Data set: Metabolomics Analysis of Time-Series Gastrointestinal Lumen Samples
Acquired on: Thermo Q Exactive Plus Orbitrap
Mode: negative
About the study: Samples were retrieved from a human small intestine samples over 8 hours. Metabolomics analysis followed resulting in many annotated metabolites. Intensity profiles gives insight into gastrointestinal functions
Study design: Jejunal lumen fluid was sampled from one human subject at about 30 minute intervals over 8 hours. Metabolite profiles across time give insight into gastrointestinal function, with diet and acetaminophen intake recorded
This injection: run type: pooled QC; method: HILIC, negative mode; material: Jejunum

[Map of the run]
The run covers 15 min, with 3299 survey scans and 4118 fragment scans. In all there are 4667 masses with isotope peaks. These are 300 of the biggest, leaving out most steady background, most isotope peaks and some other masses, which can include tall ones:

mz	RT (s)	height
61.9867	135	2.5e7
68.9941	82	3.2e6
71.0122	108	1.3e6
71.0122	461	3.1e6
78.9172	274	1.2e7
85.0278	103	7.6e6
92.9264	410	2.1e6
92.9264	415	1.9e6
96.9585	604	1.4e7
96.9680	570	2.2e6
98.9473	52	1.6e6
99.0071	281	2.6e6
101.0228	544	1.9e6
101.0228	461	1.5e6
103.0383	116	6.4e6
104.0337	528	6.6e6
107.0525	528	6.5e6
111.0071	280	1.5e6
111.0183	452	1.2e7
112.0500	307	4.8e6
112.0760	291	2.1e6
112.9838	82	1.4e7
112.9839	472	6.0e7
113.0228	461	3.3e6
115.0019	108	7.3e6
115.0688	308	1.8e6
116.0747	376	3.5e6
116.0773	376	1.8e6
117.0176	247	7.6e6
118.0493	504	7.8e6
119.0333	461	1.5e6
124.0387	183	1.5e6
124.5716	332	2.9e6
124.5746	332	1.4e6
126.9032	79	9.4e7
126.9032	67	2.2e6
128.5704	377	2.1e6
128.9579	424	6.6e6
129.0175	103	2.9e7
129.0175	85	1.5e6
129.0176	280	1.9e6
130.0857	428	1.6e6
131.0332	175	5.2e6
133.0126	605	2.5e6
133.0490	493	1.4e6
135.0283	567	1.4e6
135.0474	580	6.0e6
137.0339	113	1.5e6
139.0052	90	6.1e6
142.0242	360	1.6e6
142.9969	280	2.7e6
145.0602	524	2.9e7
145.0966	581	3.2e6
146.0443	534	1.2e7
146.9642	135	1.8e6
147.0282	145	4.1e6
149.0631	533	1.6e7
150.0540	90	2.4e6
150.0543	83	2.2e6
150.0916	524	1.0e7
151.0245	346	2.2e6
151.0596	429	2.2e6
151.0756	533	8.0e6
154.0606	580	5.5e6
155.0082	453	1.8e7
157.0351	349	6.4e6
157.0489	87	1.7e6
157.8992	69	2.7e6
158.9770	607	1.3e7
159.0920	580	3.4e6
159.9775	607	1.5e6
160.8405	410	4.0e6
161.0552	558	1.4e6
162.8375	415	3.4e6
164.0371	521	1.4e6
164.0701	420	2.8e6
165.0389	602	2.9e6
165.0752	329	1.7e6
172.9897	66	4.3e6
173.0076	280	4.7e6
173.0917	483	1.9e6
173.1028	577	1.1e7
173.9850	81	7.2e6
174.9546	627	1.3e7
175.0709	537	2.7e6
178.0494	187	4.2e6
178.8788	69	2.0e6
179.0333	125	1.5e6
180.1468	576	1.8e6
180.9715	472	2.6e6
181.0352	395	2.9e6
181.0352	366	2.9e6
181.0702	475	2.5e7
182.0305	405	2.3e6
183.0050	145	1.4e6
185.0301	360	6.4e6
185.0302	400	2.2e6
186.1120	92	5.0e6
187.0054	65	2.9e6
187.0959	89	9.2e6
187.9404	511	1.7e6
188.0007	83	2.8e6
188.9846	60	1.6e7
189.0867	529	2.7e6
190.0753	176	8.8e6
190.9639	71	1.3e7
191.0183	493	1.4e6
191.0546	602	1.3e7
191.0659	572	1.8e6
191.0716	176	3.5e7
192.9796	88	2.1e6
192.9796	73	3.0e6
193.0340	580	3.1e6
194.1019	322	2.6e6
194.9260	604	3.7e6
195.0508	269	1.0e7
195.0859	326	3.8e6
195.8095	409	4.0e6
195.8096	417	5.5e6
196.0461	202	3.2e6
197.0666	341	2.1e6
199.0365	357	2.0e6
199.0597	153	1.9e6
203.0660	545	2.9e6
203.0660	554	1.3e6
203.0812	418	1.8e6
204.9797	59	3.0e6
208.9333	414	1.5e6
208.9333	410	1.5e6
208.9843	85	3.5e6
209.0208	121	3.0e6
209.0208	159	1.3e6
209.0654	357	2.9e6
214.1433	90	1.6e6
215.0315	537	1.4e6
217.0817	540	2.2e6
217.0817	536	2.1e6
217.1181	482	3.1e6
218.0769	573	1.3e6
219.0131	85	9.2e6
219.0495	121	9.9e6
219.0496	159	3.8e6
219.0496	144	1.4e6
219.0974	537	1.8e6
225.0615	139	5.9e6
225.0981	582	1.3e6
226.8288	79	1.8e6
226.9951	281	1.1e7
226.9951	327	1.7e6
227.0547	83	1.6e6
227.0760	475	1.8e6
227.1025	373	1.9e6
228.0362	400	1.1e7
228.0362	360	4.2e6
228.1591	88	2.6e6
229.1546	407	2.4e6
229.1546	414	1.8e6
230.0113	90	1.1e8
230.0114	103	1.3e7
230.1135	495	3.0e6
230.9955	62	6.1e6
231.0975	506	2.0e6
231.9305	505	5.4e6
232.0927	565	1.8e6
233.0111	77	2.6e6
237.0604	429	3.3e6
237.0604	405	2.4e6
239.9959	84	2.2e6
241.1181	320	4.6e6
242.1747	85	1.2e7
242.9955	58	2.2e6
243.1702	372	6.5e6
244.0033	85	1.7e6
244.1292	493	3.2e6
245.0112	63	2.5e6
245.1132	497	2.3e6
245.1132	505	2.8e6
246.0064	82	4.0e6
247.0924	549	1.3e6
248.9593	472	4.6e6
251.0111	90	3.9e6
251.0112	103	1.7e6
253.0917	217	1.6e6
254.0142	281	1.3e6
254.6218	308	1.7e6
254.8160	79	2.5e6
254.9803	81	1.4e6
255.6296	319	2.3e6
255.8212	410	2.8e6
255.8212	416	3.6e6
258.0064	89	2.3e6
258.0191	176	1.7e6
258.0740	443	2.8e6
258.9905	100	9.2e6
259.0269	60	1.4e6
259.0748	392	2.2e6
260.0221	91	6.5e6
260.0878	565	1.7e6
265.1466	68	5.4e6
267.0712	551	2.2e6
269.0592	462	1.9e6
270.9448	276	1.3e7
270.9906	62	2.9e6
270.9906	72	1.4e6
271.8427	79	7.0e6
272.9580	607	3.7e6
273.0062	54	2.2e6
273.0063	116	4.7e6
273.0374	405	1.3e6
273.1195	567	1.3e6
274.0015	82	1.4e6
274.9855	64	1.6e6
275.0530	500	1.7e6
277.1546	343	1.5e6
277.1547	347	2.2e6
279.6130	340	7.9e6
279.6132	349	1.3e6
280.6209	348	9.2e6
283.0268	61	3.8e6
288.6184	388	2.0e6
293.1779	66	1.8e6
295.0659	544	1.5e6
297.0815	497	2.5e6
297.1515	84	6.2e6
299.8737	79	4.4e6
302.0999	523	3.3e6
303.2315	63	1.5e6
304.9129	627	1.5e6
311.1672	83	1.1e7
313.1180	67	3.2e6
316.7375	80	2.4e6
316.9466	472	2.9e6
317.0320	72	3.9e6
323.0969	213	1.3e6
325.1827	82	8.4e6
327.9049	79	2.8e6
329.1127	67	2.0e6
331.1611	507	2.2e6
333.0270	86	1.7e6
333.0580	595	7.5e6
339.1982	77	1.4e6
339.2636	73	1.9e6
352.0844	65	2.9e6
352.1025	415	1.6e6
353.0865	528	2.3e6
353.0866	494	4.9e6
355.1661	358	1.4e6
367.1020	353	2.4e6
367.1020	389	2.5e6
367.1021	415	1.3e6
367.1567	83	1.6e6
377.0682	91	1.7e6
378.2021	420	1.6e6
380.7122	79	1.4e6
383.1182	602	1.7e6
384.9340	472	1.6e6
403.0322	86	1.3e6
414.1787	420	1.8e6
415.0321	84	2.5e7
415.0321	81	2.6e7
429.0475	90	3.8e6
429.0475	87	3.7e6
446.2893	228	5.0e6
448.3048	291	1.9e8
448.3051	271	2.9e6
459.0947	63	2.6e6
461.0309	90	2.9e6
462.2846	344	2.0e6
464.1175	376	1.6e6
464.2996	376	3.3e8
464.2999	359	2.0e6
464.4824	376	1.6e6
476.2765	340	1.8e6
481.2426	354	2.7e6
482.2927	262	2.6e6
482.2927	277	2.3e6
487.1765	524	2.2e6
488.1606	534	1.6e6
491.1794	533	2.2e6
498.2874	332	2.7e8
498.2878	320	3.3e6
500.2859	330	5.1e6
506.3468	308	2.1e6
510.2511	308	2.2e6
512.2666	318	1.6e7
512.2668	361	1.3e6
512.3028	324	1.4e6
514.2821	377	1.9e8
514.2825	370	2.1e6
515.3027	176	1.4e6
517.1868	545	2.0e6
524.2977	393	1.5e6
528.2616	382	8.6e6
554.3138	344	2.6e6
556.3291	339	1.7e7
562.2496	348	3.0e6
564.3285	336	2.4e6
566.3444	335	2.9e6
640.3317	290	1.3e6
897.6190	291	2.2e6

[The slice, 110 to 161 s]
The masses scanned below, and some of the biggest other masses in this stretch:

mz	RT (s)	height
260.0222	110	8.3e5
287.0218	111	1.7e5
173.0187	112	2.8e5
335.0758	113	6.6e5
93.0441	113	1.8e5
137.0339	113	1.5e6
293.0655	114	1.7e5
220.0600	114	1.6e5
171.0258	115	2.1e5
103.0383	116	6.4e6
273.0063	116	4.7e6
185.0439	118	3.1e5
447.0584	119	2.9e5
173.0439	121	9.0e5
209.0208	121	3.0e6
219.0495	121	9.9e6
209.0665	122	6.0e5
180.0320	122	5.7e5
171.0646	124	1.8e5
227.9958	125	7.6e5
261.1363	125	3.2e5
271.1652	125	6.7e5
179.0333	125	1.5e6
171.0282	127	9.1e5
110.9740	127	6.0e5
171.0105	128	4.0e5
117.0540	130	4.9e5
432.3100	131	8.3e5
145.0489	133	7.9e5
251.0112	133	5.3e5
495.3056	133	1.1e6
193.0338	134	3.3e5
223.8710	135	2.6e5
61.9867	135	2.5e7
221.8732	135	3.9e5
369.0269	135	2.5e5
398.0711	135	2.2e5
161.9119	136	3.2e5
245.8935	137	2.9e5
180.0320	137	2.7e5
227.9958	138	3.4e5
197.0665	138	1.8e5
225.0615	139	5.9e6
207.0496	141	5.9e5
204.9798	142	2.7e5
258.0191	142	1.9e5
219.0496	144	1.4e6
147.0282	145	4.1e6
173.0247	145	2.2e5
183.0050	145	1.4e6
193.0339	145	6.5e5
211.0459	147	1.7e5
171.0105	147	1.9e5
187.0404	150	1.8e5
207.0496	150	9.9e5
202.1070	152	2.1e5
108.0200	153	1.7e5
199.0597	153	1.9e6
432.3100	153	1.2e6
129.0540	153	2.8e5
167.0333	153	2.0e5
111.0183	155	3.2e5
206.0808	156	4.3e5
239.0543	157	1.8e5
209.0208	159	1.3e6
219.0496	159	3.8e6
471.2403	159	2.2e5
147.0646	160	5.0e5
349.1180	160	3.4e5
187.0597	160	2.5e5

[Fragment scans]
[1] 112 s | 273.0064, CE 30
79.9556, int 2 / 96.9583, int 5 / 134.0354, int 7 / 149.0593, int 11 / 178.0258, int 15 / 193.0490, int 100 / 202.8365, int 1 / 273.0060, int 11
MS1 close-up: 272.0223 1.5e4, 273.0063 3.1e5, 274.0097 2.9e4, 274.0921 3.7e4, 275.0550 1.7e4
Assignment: C10H9O7S-; most likely C10H10O7S as [M-H]-. No structure assigned. Likely class: Cinnamic acids and derivatives.
Annotated peaks: 96.9583 = HO4S-; 149.0593 = C9H9O2-; 178.0258 = C9H6O4-•; 193.0490 = C10H9O4-; 273.0060 = C10H9O7S- precursor
Possible structures for C10H10O7S [M-H]- (probability): ferulic acid 4-sulfate, COc1cc(C=CC(=O)O)ccc1OS(=O)(=O)O: 0.48; Isoferulic acid 3-sulfate, COc1ccc(C=CC(=O)O)cc1OS(=O)(=O)O: 0.09; something else: 0.43

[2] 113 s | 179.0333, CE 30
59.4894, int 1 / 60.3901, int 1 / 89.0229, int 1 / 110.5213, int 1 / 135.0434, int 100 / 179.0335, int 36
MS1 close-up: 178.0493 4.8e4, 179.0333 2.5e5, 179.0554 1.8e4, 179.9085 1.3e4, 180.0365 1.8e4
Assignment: C9H7O4-; most likely C9H8O4 as [M-H]-. No structure assigned. A better scan would help confirm this.
Annotated peaks: 135.0434 = C8H7O2-; 179.0335 = C9H7O4- precursor
Possible structures for C9H8O4 [M-H]- (probability): Caffeic acid, O=C(O)C=Cc1ccc(O)c(O)c1: 0.28; 2,3-Dihydroxycinnamic acid, O=C(O)C=Cc1cccc(O)c1O: 0.04; COC(=O)c1ccc(C(=O)O)cc1: 0.03; something else: 0.65

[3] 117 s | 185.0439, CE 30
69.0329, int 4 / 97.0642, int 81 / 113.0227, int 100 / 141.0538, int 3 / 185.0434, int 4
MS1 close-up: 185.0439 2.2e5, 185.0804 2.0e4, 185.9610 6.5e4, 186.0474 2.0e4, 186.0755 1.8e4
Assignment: C8H9O5-; most likely C8H10O5 as [M-H]-. No structure assigned.
Annotated peaks: 97.0642 = C6H9O-; 113.0227 = C5H5O3-; 185.0434 = C8H9O5- precursor
Possible structures for C8H10O5 [M-H]- (probability): 3-(2,6-dioxooxan-3-yl)propanoic acid, O=C(O)CCC1CCC(=O)OC1=O: 0.16; something else: 0.84

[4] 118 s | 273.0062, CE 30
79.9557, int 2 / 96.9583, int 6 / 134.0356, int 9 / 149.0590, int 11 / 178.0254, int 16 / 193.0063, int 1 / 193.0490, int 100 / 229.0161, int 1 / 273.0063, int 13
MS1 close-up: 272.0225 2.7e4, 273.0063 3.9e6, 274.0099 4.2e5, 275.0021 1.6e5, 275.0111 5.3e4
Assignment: C10H9O7S-; most likely C10H10O7S as [M-H]-. No structure assigned. Likely class: Cinnamic acids and derivatives.
Annotated peaks: 96.9583 = HO4S-; 149.0590 = C9H9O2-; 178.0254 = C9H6O4-•; 193.0490 = C10H9O4-; 273.0063 = C10H9O7S- precursor
Possible structures for C10H10O7S [M-H]- (probability): ferulic acid 4-sulfate, COc1cc(C=CC(=O)O)ccc1OS(=O)(=O)O: 0.48; Isoferulic acid 3-sulfate, COc1ccc(C=CC(=O)O)cc1OS(=O)(=O)O: 0.09; something else: 0.43

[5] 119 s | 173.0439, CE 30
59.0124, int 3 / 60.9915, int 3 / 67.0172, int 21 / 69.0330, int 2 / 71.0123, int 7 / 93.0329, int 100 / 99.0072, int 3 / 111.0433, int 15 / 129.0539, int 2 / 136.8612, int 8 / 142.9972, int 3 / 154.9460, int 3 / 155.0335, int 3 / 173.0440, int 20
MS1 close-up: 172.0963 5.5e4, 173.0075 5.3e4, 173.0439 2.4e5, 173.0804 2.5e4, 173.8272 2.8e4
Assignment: Composition C7H9O5-; not identified further.
Annotated peaks: 67.0172 = C4H3O-; 71.0123 = C3H3O2-; 93.0329 = C6H5O-; 111.0433 = C6H7O2-; 173.0440 = C7H9O5- precursor

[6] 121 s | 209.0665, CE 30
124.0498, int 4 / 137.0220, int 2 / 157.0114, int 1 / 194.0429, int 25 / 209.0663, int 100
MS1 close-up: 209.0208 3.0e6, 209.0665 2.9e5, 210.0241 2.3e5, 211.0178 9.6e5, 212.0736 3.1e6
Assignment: Likely 1,3,7-trimethyluric acid, Cn1c(=O)c2c(nc(O)n2C)n(C)c1=O (C8H10N4O3, [M-H]-). Likely class: Imidazopyrimidines. The spectrum may be mixed.
Annotated peaks: 124.0498 = C5H6N3O-; 194.0429 = C7H6N4O3-•; 209.0663 = C8H9N4O3- precursor
Possible structures for C8H10N4O3 [M-H]- (probability): 1,3,7-trimethyluric acid, Cn1c(=O)c2c(nc(O)n2C)n(C)c1=O: 0.75; 1,7,9-trimethyl-3H-purine-2,6,8-trione, Cn1c(=O)[nH]c2c(c1=O)n(C)c(=O)n2C: 0.04; 1,3,9-trimethyluric acid, Cn1c(=O)c2[nH]c(=O)n(C)c2n(C)c1=O: 0.03; something else: 0.18

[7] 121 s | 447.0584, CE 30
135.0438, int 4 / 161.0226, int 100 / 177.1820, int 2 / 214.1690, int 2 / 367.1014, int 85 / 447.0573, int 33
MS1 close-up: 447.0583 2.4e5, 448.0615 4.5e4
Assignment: C17H19O12S-; most likely C17H20O12S as [M-H]-. No structure assigned.
Annotated peaks: 161.0226 = C9H5O3-; 367.1014 = C17H19O9-; 447.0573 = C17H19O12S- precursor

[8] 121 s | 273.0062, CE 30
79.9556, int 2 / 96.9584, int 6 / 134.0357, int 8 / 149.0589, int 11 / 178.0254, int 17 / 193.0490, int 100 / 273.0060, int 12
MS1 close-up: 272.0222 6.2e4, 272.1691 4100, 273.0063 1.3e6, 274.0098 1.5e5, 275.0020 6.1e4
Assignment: C10H9O7S-; most likely C10H10O7S as [M-H]-. No structure assigned. Likely class: Cinnamic acids and derivatives.
Annotated peaks: 96.9584 = HO4S-; 149.0589 = C9H9O2-; 178.0254 = C9H6O4-•; 193.0490 = C10H9O4-; 273.0060 = C10H9O7S- precursor
Possible structures for C10H10O7S [M-H]- (probability): ferulic acid 4-sulfate, COc1cc(C=CC(=O)O)ccc1OS(=O)(=O)O: 0.48; Isoferulic acid 3-sulfate, COc1ccc(C=CC(=O)O)cc1OS(=O)(=O)O: 0.09; something else: 0.43

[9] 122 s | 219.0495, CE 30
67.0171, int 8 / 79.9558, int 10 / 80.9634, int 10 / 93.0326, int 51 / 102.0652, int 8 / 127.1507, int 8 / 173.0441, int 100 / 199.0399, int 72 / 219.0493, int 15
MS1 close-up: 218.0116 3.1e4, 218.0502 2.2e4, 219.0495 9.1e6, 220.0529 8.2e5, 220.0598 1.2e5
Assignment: Appears at about the same time as scan 5, and together they fit one molecule, C7H10O5, as [M-H]- there and [M+HCOO]- here. That would make the ion C8H11O7-.
Annotated peaks: 67.0171 = C4H3O-; 93.0326 = C6H5O-; 173.0441 = C7H9O5-; 219.0493 = C8H11O7- precursor

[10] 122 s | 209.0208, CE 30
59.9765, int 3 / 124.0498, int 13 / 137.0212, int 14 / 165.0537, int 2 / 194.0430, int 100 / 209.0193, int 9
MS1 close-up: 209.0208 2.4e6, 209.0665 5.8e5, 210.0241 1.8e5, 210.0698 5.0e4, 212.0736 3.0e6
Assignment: Appears at about the same time as scan 5, and the two masses fit one molecule, C7H10O5, as [M-H]- there and [M+Cl]- here. That would make the ion C7H10ClO5-.

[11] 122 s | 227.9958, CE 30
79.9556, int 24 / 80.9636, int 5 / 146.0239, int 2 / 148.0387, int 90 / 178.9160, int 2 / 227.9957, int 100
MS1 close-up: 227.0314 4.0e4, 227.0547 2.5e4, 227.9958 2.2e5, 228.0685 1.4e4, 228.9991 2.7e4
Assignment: C8H6NO5S-; most likely C8H7NO5S as [M-H]-. No structure assigned.
Annotated peaks: 80.9636 = HO3S-; 148.0387 = C8H6NO2-; 227.9957 = C8H6NO5S- precursor
Possible structures for C8H7NO5S [M-H]- (probability): (2-oxo-1,3-dihydroindol-5-yl) hydrogen sulfate, O=C1Cc2cc(OS(=O)(=O)O)ccc2N1: 0.24; (5-hydroxy-1H-indol-6-yl) hydrogen sulfate, O=S(=O)(O)Oc1cc2[nH]ccc2cc1O: 0.06; 5,6-dihydroxyindole-1-sulfonic acid, O=S(=O)(O)n1ccc2cc(O)c(O)cc21: 0.05; something else: 0.65

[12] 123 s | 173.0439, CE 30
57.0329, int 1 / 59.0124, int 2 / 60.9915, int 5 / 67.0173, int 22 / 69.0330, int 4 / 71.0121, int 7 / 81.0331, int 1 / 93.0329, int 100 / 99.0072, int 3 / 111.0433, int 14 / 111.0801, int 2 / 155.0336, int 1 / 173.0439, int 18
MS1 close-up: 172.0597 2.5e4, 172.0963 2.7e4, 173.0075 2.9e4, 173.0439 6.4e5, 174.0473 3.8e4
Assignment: Composition C7H9O5-; not identified further.
Annotated peaks: 60.9915 = CHO3-; 67.0173 = C4H3O-; 71.0121 = C3H3O2-; 93.0329 = C6H5O-; 111.0433 = C6H7O2-; 173.0439 = C7H9O5- precursor

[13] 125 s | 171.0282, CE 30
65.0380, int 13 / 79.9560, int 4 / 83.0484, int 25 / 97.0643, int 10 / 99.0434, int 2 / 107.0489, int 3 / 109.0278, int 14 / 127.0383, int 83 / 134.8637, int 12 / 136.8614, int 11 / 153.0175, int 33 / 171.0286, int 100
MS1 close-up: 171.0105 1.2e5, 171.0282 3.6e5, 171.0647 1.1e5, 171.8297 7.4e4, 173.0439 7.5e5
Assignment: C7H7O5-; most likely C7H8O5 as [M-H]-. No structure assigned.
Annotated peaks: 65.0380 = C5H5-; 83.0484 = C5H7O-; 109.0278 = C6H5O2-; 127.0383 = C6H7O3-; 153.0175 = C7H5O4-; 171.0286 = C7H7O5- precursor
Possible structures for C7H8O5 [M-H]- (probability): 3,4,5-trihydroxycyclohexa-1,3-diene-1-carboxylic acid, O=C(O)C1=CC(O)=C(O)C(O)C1: 0.07; 3,4-dihydroxy-5-oxocyclohex-3-ene-1-carboxylic acid, O=C1CC(C(=O)O)CC(O)=C1O: 0.07; 3-dehydroshikimate, O=C(O)C1=CC(=O)C(O)C(O)C1: 0.05; something else: 0.81

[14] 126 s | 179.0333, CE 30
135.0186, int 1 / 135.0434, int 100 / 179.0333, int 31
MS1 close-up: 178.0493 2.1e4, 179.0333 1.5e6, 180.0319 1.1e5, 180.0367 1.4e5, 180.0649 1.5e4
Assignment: C9H7O4-; most likely C9H8O4 as [M-H]-. No structure assigned. A better scan would help confirm this.
Annotated peaks: 135.0434 = C8H7O2-; 179.0333 = C9H7O4- precursor
Possible structures for C9H8O4 [M-H]- (probability): Caffeic acid, O=C(O)C=Cc1ccc(O)c(O)c1: 0.28; COC(=O)c1ccc(C(=O)O)cc1: 0.05; 2,3-Dihydroxycinnamic acid, O=C(O)C=Cc1cccc(O)c1O: 0.05; something else: 0.62

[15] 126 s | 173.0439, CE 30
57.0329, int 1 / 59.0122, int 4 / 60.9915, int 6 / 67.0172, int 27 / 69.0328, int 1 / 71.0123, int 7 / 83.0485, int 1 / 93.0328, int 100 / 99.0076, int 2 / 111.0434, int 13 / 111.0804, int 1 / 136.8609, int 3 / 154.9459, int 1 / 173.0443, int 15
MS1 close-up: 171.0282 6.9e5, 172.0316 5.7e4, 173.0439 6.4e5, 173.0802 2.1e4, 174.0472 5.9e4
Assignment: [M-H]- of C7H10O5; best candidate, uncertain: shikimic acid, O=C(O)C1=CC(O)C(O)C(O)C1.
Annotated peaks: 60.9915 = CHO3-; 67.0172 = C4H3O-; 71.0123 = C3H3O2-; 93.0328 = C6H5O-; 111.0434 = C6H7O2-; 173.0443 = C7H9O5- precursor
Possible structures for C7H10O5 [M-H]- (probability): shikimic acid, O=C(O)C1=CC(O)C(O)C(O)C1: 0.54; 4,5,6-trihydroxycyclohex-2-ene-1-carboxylic acid, O=C(O)C1C=CC(O)C(O)C1O: 0.08; something else: 0.38

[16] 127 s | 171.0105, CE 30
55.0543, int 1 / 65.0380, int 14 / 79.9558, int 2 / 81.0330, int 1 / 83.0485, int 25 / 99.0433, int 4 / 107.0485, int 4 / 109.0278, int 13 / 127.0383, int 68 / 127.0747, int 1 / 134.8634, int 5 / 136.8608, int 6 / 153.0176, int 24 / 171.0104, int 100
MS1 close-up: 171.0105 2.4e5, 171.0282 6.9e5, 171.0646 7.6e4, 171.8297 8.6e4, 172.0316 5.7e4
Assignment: [M-H]- of C7H8O3S; best candidate, uncertain: p-Toluenesulfonic acid, Cc1ccc(S(=O)(=O)O)cc1. Likely class: Benzene and substituted derivatives. A better scan would help confirm this. The spectrum may be mixed.
Annotated peaks: 65.0380 = C5H5-; 83.0485 = C5H7O-; 99.0433 = C5H7O2-; 107.0485 = C7H7O-; 109.0278 = C6H5O2-; 127.0383 = C6H7O3-; 171.0104 = C7H7O3S- precursor
Possible structures for C7H8O3S [M-H]- (probability): p-Toluenesulfonic acid, Cc1ccc(S(=O)(=O)O)cc1: 0.69; 2-Methylbenzenesulfonic acid, Cc1ccccc1S(=O)(=O)O: 0.08; 3-methylbenzenesulfonic acid, Cc1cccc(S(=O)(=O)O)c1: 0.05; something else: 0.18

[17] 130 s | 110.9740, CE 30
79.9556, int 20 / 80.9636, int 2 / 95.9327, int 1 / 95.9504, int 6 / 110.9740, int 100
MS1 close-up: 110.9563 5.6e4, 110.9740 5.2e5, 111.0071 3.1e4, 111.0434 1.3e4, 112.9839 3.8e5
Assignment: Reads as inorganic or metal-containing ion. A better scan would help confirm this.

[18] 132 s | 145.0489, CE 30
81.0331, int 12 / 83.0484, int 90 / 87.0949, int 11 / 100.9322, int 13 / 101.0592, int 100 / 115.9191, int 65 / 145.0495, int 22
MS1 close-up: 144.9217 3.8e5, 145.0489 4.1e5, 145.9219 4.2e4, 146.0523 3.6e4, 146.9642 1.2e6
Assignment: Composition C6H9O4-; not identified further. Likely class: Fatty Acyls.
Annotated peaks: 81.0331 = C5H5O-; 83.0484 = C5H7O-; 101.0592 = C5H9O2-; 145.0495 = C6H9O4- precursor

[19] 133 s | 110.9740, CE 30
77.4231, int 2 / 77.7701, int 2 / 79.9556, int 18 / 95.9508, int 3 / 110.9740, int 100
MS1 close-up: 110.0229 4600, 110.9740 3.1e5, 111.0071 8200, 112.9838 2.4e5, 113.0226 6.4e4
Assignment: Reads as inorganic or metal-containing ion.

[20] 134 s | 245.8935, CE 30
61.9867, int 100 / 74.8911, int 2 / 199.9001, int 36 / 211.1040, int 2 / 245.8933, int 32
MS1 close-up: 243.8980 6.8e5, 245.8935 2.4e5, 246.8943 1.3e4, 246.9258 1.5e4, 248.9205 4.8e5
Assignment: Tentative composition C7H2BrClNO2-. A better scan would help confirm this. Much of the strong signal is not assigned to this ion.

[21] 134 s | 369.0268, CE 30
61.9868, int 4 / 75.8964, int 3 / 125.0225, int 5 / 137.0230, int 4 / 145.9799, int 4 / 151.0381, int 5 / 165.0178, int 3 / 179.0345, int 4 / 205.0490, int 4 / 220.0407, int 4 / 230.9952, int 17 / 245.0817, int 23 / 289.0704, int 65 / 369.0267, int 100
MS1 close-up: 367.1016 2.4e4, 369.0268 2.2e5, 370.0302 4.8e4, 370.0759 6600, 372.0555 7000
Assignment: Tentatively Catechin 3'-sulfate, O=S(=O)(O)Oc1cc(C2Oc3cc(O)cc(O)c3CC2O)ccc1O or a related isomer (C15H14O9S, [M-H]-). Likely class: Flavonoids.
Annotated peaks: 125.0225 = C6H5O3-; 137.0230 = C7H5O3-; 151.0381 = C8H7O3-; 165.0178 = C8H5O4-; 205.0490 = C11H9O4-; 230.9952 = C8H7O6S-; 289.0704 = C15H13O6-; 369.0267 = C15H13O9S- precursor

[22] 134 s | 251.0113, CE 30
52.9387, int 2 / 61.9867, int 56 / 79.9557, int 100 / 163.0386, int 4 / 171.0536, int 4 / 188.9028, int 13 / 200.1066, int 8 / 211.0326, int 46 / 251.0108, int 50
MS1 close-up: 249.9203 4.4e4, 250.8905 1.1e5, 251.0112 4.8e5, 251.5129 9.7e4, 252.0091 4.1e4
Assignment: Reads as inorganic or metal-containing ion.

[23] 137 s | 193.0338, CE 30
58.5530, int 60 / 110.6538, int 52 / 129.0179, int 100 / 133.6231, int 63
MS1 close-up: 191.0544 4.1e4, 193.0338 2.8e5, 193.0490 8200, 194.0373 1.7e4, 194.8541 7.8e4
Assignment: Tentative composition C6H9O7-. A better scan would help confirm this. Much of the strong signal is not assigned to this ion.

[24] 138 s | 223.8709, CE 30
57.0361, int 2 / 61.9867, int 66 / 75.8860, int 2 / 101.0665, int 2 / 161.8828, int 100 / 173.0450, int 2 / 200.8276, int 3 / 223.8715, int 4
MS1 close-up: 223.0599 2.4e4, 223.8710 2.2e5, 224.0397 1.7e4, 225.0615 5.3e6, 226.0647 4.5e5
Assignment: Reads as inorganic or metal-containing ion.

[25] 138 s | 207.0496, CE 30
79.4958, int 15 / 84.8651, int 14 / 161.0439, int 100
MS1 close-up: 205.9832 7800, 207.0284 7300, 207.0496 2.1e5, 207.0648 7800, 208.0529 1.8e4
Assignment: Composition C7H11O7-; not identified further. A better scan would help confirm this.
Annotated peaks: 161.0439 = C6H9O5-

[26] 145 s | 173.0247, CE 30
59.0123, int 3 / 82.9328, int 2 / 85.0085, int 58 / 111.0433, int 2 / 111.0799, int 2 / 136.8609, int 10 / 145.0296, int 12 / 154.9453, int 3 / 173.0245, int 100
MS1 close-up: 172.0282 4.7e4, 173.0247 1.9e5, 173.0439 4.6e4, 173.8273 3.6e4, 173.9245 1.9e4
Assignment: Losses from the precursor: CO to 145.0296. Fragments with one fitting formula: 59.0123 C2H3O2-. No confident formula. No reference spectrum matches.

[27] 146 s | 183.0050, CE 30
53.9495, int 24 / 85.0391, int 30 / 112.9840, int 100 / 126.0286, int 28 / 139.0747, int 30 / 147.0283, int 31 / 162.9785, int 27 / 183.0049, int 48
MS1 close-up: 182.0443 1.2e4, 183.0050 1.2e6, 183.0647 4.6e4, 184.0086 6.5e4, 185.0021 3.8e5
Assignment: Losses from the precursor: HCl to 147.0283. Fragments with one fitting formula: 85.0391 C3H5N2O-. No confident formula. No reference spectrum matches.

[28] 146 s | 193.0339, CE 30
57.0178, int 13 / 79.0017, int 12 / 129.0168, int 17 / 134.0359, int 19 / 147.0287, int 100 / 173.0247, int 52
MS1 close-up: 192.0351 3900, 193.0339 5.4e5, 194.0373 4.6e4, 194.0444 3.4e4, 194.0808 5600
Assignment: Tentative composition C6H9O7-.
Annotated peaks: 129.0168 = C5H5O4-; 147.0287 = C5H7O5-

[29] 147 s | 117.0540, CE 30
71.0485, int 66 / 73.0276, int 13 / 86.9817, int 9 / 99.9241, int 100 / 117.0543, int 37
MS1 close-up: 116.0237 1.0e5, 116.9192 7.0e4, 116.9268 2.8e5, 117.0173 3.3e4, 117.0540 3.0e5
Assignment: Composition C5H9O3-; not identified further. The spectrum may be mixed.

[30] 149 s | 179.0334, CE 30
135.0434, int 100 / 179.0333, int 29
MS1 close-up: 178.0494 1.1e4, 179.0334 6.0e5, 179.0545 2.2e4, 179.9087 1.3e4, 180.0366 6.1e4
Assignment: C9H7O4-; most likely C9H8O4 as [M-H]-. No structure assigned. A better scan would help confirm this.
Annotated peaks: 135.0434 = C8H7O2-; 179.0333 = C9H7O4- precursor
Possible structures for C9H8O4 [M-H]- (probability): Caffeic acid, O=C(O)C=Cc1ccc(O)c(O)c1: 0.31; Umbellic acid, O=C(O)C=Cc1ccc(O)cc1O: 0.05; 2,5-Dihydroxycinnamic acid, O=C(O)C=Cc1cc(O)ccc1O: 0.03; 2,3-Dihydroxycinnamic acid, O=C(O)C=Cc1cccc(O)c1O: 0.03; something else: 0.58

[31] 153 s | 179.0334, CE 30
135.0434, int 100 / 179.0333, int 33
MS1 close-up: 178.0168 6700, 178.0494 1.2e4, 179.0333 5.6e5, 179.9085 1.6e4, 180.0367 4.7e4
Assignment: C9H7O4-; most likely C9H8O4 as [M-H]-. No structure assigned. A better scan would help confirm this.
Annotated peaks: 135.0434 = C8H7O2-; 179.0333 = C9H7O4- precursor
Possible structures for C9H8O4 [M-H]- (probability): Caffeic acid, O=C(O)C=Cc1ccc(O)c(O)c1: 0.28; COC(=O)c1ccc(C(=O)O)cc1: 0.03; something else: 0.69

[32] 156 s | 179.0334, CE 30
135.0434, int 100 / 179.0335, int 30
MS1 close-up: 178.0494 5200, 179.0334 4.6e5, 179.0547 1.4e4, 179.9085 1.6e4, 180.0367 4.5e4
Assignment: C9H7O4-; most likely C9H8O4 as [M-H]-. No structure assigned. A better scan would help confirm this.
Annotated peaks: 135.0434 = C8H7O2-; 179.0335 = C9H7O4- precursor
Possible structures for C9H8O4 [M-H]- (probability): Caffeic acid, O=C(O)C=Cc1ccc(O)c(O)c1: 0.15; something else: 0.85

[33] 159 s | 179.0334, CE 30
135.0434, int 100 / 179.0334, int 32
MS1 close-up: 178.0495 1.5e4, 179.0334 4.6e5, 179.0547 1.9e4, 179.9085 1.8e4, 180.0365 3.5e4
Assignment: C9H7O4-; most likely C9H8O4 as [M-H]-. No structure assigned. A better scan would help confirm this.
Annotated peaks: 135.0434 = C8H7O2-; 179.0334 = C9H7O4- precursor
Possible structures for C9H8O4 [M-H]- (probability): Caffeic acid, O=C(O)C=Cc1ccc(O)c(O)c1: 0.31; COC(=O)c1ccc(C(=O)O)cc1: 0.06; 2,3-Dihydroxycinnamic acid, O=C(O)C=Cc1cccc(O)c1O: 0.06; something else: 0.57

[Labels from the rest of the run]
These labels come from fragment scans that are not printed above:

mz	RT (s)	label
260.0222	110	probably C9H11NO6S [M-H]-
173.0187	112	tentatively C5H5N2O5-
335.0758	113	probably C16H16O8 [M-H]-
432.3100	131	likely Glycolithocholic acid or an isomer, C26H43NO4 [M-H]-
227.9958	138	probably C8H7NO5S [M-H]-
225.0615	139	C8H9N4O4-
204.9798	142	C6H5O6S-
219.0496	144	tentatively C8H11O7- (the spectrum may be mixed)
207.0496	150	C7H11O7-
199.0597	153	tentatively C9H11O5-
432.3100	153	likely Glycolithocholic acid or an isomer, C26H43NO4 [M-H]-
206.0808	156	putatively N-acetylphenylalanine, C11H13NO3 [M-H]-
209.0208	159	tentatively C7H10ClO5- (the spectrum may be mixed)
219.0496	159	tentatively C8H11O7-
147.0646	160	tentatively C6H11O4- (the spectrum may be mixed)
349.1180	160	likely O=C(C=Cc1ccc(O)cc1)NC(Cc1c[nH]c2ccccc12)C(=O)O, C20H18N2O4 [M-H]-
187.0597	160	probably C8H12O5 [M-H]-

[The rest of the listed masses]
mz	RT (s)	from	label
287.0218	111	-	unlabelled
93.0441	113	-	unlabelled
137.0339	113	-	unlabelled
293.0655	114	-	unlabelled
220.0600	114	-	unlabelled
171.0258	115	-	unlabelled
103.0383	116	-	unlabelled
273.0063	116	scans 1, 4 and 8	probably C10H10O7S [M-H]-
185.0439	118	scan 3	probably C8H10O5 [M-H]-
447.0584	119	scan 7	probably C17H20O12S [M-H]-
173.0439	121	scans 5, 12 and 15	tentatively shikimic acid, C7H10O5 [M-H]-
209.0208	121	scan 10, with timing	probably [M+Cl]- of the molecule that gives 173.0439 (tentatively shikimic acid)
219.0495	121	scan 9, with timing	probably [M+HCOO]- of the molecule that gives 173.0439 (tentatively shikimic acid)
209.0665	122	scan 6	likely 1,3,7-trimethyluric acid, C8H10N4O3 [M-H]- (the spectrum may be mixed)
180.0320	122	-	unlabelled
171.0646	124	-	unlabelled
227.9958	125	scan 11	probably C8H7NO5S [M-H]-
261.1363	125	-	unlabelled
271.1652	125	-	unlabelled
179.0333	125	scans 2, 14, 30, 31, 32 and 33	probably C9H8O4 [M-H]-
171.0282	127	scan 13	probably C7H8O5 [M-H]-
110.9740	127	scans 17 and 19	probably an inorganic or metal-containing ion
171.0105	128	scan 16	tentatively p-Toluenesulfonic acid, C7H8O3S [M-H]- (the spectrum may be mixed), usually a lab contaminant
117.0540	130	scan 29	probably C5H9O3- (the spectrum may be mixed)
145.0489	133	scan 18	C6H9O4-
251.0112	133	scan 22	probably an inorganic or metal-containing ion
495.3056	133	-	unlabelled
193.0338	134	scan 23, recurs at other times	tentatively C6H9O7- (the spectrum may be mixed) (perhaps background, or a peak's tail)
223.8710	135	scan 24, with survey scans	probably an isotope peak of 221.8732
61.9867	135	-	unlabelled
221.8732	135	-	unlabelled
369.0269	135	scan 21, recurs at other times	tentatively Catechin 3'-sulfate or an isomer, C15H14O9S [M-H]- (perhaps background, or a peak's tail)
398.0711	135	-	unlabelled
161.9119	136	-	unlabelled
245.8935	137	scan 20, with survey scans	probably an isotope peak of 243.8980, and not the ion that its scan alone suggests
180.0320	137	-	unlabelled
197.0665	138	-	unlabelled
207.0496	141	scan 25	probably C7H11O7-
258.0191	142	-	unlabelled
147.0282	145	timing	probably [M-H]- of the molecule that gives 193.0339 (tentatively C5H8O5)
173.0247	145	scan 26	unlabelled
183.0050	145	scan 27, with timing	probably [M+Cl]- of the molecule that gives 193.0339 (tentatively C5H8O5)
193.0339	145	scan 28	tentatively C6H9O7-, which with 147.0282 and 183.0050 fits [M+HCOO]- of C5H8O5
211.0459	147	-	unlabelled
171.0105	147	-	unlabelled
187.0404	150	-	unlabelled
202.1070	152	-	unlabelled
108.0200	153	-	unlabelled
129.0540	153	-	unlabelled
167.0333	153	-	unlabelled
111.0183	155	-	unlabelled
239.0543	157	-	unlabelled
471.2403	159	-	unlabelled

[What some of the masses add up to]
- At 121 s, 3 masses probably come from one molecule, tentatively shikimic acid (C7H10O5): 173.0439 [M-H]-, 219.0495 [M+HCOO]- and 209.0208 [M+Cl]-.
- At 145 s, 3 masses probably come from one molecule, C5H8O5: 193.0339 [M+HCOO]-, 147.0282 [M-H]- and 183.0050 [M+Cl]-.